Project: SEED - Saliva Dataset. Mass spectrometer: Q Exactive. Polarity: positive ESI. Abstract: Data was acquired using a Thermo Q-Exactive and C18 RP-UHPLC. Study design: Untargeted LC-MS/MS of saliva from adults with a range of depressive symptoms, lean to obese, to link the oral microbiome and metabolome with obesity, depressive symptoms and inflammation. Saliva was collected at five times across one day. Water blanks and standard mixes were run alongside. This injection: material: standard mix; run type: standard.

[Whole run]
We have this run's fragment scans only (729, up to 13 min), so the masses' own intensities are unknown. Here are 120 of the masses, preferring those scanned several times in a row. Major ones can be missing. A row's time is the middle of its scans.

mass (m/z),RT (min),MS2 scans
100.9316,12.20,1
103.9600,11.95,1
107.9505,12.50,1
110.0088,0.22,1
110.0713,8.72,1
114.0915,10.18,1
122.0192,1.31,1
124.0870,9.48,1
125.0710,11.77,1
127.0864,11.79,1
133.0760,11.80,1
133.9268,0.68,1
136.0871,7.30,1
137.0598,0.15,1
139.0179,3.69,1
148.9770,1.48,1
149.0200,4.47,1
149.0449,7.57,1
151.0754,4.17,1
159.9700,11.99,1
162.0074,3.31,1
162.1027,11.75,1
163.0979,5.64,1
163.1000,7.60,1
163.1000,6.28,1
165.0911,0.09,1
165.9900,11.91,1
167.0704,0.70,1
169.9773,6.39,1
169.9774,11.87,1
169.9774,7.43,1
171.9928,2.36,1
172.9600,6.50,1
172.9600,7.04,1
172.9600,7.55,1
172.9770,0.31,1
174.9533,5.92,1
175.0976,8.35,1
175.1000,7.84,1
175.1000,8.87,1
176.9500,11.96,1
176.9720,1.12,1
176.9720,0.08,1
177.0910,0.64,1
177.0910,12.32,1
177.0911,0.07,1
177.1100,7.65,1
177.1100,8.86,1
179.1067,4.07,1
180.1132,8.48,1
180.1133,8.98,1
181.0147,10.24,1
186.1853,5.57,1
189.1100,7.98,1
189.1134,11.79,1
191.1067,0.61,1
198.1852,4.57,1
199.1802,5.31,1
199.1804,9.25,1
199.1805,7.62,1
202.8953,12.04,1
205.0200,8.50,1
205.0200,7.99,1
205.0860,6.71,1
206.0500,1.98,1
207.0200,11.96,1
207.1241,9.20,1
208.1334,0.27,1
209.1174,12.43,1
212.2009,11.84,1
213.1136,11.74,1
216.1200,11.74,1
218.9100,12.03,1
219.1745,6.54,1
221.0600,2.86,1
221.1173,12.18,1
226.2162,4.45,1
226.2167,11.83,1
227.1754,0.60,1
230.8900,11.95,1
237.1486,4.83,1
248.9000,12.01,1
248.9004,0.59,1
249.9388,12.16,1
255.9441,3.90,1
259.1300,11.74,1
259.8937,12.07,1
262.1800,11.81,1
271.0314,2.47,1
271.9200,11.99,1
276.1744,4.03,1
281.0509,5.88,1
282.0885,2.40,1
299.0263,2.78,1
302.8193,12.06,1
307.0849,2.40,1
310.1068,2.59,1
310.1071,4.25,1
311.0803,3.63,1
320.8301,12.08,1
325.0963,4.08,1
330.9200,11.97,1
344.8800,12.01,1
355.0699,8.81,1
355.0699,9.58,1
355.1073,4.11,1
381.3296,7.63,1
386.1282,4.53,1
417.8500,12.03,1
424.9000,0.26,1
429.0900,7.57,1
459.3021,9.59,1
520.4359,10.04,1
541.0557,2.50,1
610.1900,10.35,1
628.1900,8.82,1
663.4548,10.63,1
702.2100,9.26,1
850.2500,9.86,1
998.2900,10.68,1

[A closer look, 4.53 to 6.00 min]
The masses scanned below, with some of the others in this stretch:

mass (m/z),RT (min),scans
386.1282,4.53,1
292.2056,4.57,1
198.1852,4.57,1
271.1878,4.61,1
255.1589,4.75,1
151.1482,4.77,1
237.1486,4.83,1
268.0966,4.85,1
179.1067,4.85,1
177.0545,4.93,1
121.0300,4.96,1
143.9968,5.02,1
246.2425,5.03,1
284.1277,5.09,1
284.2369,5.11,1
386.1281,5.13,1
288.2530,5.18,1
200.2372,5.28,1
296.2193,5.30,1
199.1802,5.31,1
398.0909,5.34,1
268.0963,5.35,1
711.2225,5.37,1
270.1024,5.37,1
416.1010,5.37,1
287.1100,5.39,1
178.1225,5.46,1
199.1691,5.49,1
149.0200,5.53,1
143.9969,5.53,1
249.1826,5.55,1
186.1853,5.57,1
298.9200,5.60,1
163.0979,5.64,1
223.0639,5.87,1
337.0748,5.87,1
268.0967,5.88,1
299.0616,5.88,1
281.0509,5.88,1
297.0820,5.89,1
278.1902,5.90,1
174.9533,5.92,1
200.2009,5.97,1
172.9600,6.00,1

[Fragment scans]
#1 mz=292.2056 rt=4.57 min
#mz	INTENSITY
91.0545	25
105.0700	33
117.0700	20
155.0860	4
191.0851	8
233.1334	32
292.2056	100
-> The ion is C21H26N+. Class: Dibenzocycloheptenes.
Peak formulas, by exact mass: 91.0545 C7H7+; 105.0700 C8H9+ (C13H17N lost); 117.0700 C9H9+ (C12H17N lost); 155.0860 C12H11+ (C9H15N lost); 191.0851 C15H11+ (C6H15N lost); 233.1334 C18H17+ (C3H9N lost); 292.2056 C21H26N+ (precursor)

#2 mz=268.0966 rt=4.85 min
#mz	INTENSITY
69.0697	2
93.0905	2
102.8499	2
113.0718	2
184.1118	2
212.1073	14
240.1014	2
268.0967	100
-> The ion is C16H14NO3+. Class: Coumarins and derivatives.
Peak formulas, by exact mass: 184.1118 C13H14N+ (C3O3 lost); 212.1073 C14H14NO+ (C2O2 lost); 240.1014 C15H14NO2+ (CO lost); 268.0967 C16H14NO3+ (precursor)

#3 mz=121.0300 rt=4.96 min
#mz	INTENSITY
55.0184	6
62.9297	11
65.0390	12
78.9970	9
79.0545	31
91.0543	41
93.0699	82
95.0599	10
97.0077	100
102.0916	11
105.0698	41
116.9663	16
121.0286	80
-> Fragments with one fitting formula: 65.0390 C5H5+, 55.0184 C3H3O+.

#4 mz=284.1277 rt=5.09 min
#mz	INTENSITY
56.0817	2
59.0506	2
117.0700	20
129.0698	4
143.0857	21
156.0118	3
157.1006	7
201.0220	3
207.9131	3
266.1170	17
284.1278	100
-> Likely formula C17H17NO3 ([M+H]+, ion C17H18NO3+).
Structure candidates for C17H17NO3 [M+H]+, most likely first: 45% Coumarin 334, CC(=O)c1cc2cc3c4c(c2oc1=O)CCCN4CCC3; 10% O=C1CC2c3ccccc3CCN2C2=C1C(=O)C(O)CC2; 45% none of these
Peak formulas, by exact mass: 117.0700 C9H9+ (C8H9NO3 lost); 129.0698 C10H9+ (C7H9NO3 lost); 143.0857 C11H11+ (C6H7NO3 lost); 157.1006 C12H13+ (C5H5NO3 lost); 266.1170 C17H16NO2+ (H2O lost); 284.1278 C17H18NO3+ (precursor)

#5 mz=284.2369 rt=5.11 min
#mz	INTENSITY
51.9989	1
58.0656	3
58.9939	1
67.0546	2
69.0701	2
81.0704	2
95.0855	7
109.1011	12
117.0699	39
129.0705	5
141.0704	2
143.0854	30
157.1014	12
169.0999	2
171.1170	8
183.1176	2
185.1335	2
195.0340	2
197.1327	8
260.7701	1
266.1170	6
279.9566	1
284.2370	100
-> The ion is C20H30N+.
Peak formulas, by exact mass: 58.0656 C3H8N+; 67.0546 C5H7+; 95.0855 C7H11+ (C13H19N lost); 109.1011 C8H13+ (C12H17N lost); 117.0699 C9H9+ (C11H21N lost); 129.0705 C10H9+ (C10H21N lost); 141.0704 C11H9+ (C9H21N lost); 143.0854 C11H11+ (C9H19N lost); 157.1014 C12H13+ (C8H17N lost); 171.1170 C13H15+ (C7H15N lost); 183.1176 C14H15+ (C6H15N lost); 185.1335 C14H17+ (C6H13N lost); 197.1327 C15H17+ (C5H13N lost); 284.2370 C20H30N+ (precursor)

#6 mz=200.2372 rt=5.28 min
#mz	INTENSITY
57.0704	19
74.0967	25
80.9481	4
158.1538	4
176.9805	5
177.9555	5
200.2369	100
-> The ion is C13H30N+. Class: Organonitrogen compounds.
Peak formulas, by exact mass: 57.0704 C4H9+ (C9H21N lost); 74.0967 C4H12N+ (C9H18 lost); 200.2369 C13H30N+ (precursor)

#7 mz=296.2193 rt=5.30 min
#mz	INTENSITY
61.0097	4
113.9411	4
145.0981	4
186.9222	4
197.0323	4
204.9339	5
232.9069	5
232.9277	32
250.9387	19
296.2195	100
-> Reads as inorganic or metal-containing ion. A better scan would help confirm this.

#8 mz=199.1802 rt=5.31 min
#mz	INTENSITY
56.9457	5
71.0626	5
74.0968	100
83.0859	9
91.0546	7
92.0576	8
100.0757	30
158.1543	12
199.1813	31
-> Likely formula C11H22N2O ([M+H]+, ion C11H23N2O+).
Structure candidates for C11H22N2O [M+H]+, most likely first: 36% 3-cyclohexyl-1,1-diethylurea, CCN(CC)C(=O)NC1CCCCC1; 64% none of these
Peak formulas, by exact mass: 74.0968 C4H12N+ (C7H11NO lost); 83.0859 C6H11+ (C5H12N2O lost); 91.0546 C7H7+; 100.0757 C5H10NO+ (C6H13N lost); 158.1543 C9H20NO+ (C2H3N lost); 199.1813 C11H23N2O+ (precursor)

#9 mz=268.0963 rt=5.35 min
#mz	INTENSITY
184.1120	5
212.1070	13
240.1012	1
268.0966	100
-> The ion is C16H14NO3+. Class: Coumarins and derivatives.
Peak formulas, by exact mass: 184.1120 C13H14N+ (C3O3 lost); 212.1070 C14H14NO+ (C2O2 lost); 240.1012 C15H14NO2+ (CO lost); 268.0966 C16H14NO3+ (precursor)

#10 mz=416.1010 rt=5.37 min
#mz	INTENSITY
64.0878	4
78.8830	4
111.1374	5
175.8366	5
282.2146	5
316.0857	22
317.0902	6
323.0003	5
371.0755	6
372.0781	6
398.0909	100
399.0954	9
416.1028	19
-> Formula candidates: C24H13F3N3O+, score 0.88. Top candidate: [M+H]+ of C24H12F3N3O. Mass differences fit H2O to 398.0909.

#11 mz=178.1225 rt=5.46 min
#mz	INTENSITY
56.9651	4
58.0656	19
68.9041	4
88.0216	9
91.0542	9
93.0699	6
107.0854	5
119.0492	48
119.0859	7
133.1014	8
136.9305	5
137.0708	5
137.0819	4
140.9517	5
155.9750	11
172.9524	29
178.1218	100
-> The ion is C11H16NO+.
Structure candidates for C11H16NO [M]+, most likely first: 23% trimethyl(phenacyl)azanium, C[N+](C)(C)CC(=O)c1ccccc1; 18% (3-formylphenyl)methyl-trimethylazanium, C[N+](C)(C)Cc1cccc(C=O)c1; 17% (2-formylphenyl)methyl-trimethylazanium, C[N+](C)(C)Cc1ccccc1C=O; 4% (4-formylphenyl)methyl-trimethylazanium, C[N+](C)(C)Cc1ccc(C=O)cc1; 38% none of these
Peak formulas, by exact mass: 58.0656 C3H8N+ (C8H8O lost); 91.0542 C7H7+ (C4H9NO lost); 93.0699 C7H9+ (C4H7NO lost); 107.0854 C8H11+ (C3H5NO lost); 119.0492 C8H7O+ (C3H9N lost); 119.0859 C9H11+ (C2H5NO lost); 133.1014 C10H13+ (CH3NO lost); 178.1218 C11H16NO+ (precursor)

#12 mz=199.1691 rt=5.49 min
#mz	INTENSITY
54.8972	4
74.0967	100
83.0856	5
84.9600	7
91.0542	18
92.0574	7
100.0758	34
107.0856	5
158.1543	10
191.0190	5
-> Likely formula C12H22O2 ([M+H]+, ion C12H23O2+). Much of the strong signal is not assigned to this ion.

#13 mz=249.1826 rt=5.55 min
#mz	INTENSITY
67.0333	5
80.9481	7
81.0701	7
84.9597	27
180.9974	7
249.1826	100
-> Tentative composition C14H26NaO2+. Another ion of the same compound would help confirm this.

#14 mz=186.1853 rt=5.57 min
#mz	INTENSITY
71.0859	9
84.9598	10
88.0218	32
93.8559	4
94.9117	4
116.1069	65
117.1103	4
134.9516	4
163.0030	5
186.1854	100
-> Likely formula C11H23NO ([M+H]+, ion C11H24NO+).
Structure candidates for C11H23NO [M+H]+, most likely first: 12% CCC(C)CNC(=O)C(C)C(C)C (in silico); 8% N-[(2S)-2-methylbutyl]hexanamide, CCCCCC(=O)NCC(C)CC; 8% 3-methyl-N-(2-methylbutyl)pentanamide, CCC(C)CNC(=O)CC(C)CC; 7% N-pentylhexanamide, CCCCCNC(=O)CCCCC; 65% none of these
Peak formulas, by exact mass: 71.0859 C5H11+ (C6H13NO lost); 116.1069 C6H14NO+ (C5H10 lost); 186.1854 C11H24NO+ (precursor)

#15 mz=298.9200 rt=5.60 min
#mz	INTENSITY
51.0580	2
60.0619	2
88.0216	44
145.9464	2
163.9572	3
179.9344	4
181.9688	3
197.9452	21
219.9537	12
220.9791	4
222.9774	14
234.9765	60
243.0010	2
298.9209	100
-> Reads as inorganic or metal-containing ion.

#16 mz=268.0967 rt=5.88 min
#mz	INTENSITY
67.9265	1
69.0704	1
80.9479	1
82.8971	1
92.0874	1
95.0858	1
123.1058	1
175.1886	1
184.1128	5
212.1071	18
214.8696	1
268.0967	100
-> The ion is C16H14NO3+. Class: Coumarins and derivatives.
Peak formulas, by exact mass: 184.1128 C13H14N+ (C3O3 lost); 212.1071 C14H14NO+ (C2O2 lost); 268.0967 C16H14NO3+ (precursor)

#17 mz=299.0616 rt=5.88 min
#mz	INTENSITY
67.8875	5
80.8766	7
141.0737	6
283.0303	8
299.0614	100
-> Tentative composition C12H16N2O3PS+.
Structure candidates for C12H15N2O3PS [M+H]+, most likely first: 30% Quinalphos, CCOP(=S)(OCC)Oc1cnc2ccccc2n1; 70% none of these
Peak formulas, by exact mass: 141.0737 C8H13S+ (C4H3N2O3P lost); 283.0303 C11H12N2O3PS+ (CH4 lost); 299.0614 C12H16N2O3PS+ (precursor)

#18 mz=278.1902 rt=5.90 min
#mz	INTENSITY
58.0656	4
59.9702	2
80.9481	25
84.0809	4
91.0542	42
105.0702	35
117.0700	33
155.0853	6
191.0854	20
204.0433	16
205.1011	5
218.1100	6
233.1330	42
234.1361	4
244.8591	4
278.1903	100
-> The ion is C20H24N+. Class: Dibenzocycloheptenes.
Peak formulas, by exact mass: 58.0656 C3H8N+; 84.0809 C5H10N+ (C15H14 lost); 91.0542 C7H7+ (C13H17N lost); 105.0702 C8H9+ (C12H15N lost); 117.0700 C9H9+ (C11H15N lost); 155.0853 C12H11+ (C8H13N lost); 191.0854 C15H11+ (C5H13N lost); 205.1011 C16H13+ (C4H11N lost); 218.1100 C17H14+•; 233.1330 C18H17+ (C2H7N lost); 278.1903 C20H24N+ (precursor)

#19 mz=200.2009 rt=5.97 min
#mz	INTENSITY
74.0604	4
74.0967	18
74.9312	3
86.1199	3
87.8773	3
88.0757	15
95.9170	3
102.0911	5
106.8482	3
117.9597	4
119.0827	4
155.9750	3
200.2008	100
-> Likely formula C12H25NO ([M+H]+, ion C12H26NO+).
Structure candidates for C12H25NO [M+H]+, most likely first: 36% Dodecanamide, CCCCCCCCCCCC(N)=O; 64% none of these
Peak formulas, by exact mass: 74.0604 C3H8NO+ (C9H18 lost); 74.0967 C4H12N+ (C8H14O lost); 88.0757 C4H10NO+ (C8H16 lost); 102.0911 C5H12NO+ (C7H14 lost); 200.2008 C12H26NO+ (precursor)

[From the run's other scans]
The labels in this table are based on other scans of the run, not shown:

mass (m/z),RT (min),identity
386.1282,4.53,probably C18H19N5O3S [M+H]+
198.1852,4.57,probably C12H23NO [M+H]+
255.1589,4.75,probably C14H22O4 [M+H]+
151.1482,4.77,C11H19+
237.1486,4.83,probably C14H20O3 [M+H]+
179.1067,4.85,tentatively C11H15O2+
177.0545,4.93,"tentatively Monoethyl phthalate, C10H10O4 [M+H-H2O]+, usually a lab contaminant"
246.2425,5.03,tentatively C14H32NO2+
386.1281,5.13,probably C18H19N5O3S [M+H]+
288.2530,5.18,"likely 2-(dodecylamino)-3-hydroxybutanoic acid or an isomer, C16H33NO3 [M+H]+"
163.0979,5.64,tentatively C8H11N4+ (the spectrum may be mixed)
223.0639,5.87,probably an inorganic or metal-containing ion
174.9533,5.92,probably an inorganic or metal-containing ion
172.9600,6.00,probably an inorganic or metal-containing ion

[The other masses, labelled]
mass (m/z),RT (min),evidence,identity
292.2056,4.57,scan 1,C21H26N+
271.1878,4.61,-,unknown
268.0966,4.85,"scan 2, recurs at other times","C16H14NO3+ (perhaps background, or a peak's tail)"
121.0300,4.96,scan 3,unknown
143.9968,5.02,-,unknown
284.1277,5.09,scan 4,probably C17H17NO3 [M+H]+
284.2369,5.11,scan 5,C20H30N+
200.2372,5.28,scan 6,C13H30N+
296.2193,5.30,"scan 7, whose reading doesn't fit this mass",unknown
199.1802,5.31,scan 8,probably C11H22N2O [M+H]+
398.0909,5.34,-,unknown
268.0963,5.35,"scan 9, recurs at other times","C16H14NO3+ (perhaps background, or a peak's tail)"
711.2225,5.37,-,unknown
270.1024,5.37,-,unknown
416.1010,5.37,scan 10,unknown
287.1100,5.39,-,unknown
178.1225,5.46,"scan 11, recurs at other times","C11H16NO+ (perhaps background, or a peak's tail)"
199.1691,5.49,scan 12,probably C12H22O2 [M+H]+ (the spectrum may be mixed)
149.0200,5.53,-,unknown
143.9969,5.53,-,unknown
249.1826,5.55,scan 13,tentatively C14H26NaO2+
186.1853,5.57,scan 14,probably C11H23NO [M+H]+
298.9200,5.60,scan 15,probably an inorganic or metal-containing ion
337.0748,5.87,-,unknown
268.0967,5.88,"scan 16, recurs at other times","C16H14NO3+ (perhaps background, or a peak's tail)"
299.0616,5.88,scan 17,tentatively C12H16N2O3PS+
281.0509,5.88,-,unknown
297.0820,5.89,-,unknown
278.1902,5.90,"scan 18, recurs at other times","C20H24N+ (perhaps background, or a peak's tail)"
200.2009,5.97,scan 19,probably C12H25NO [M+H]+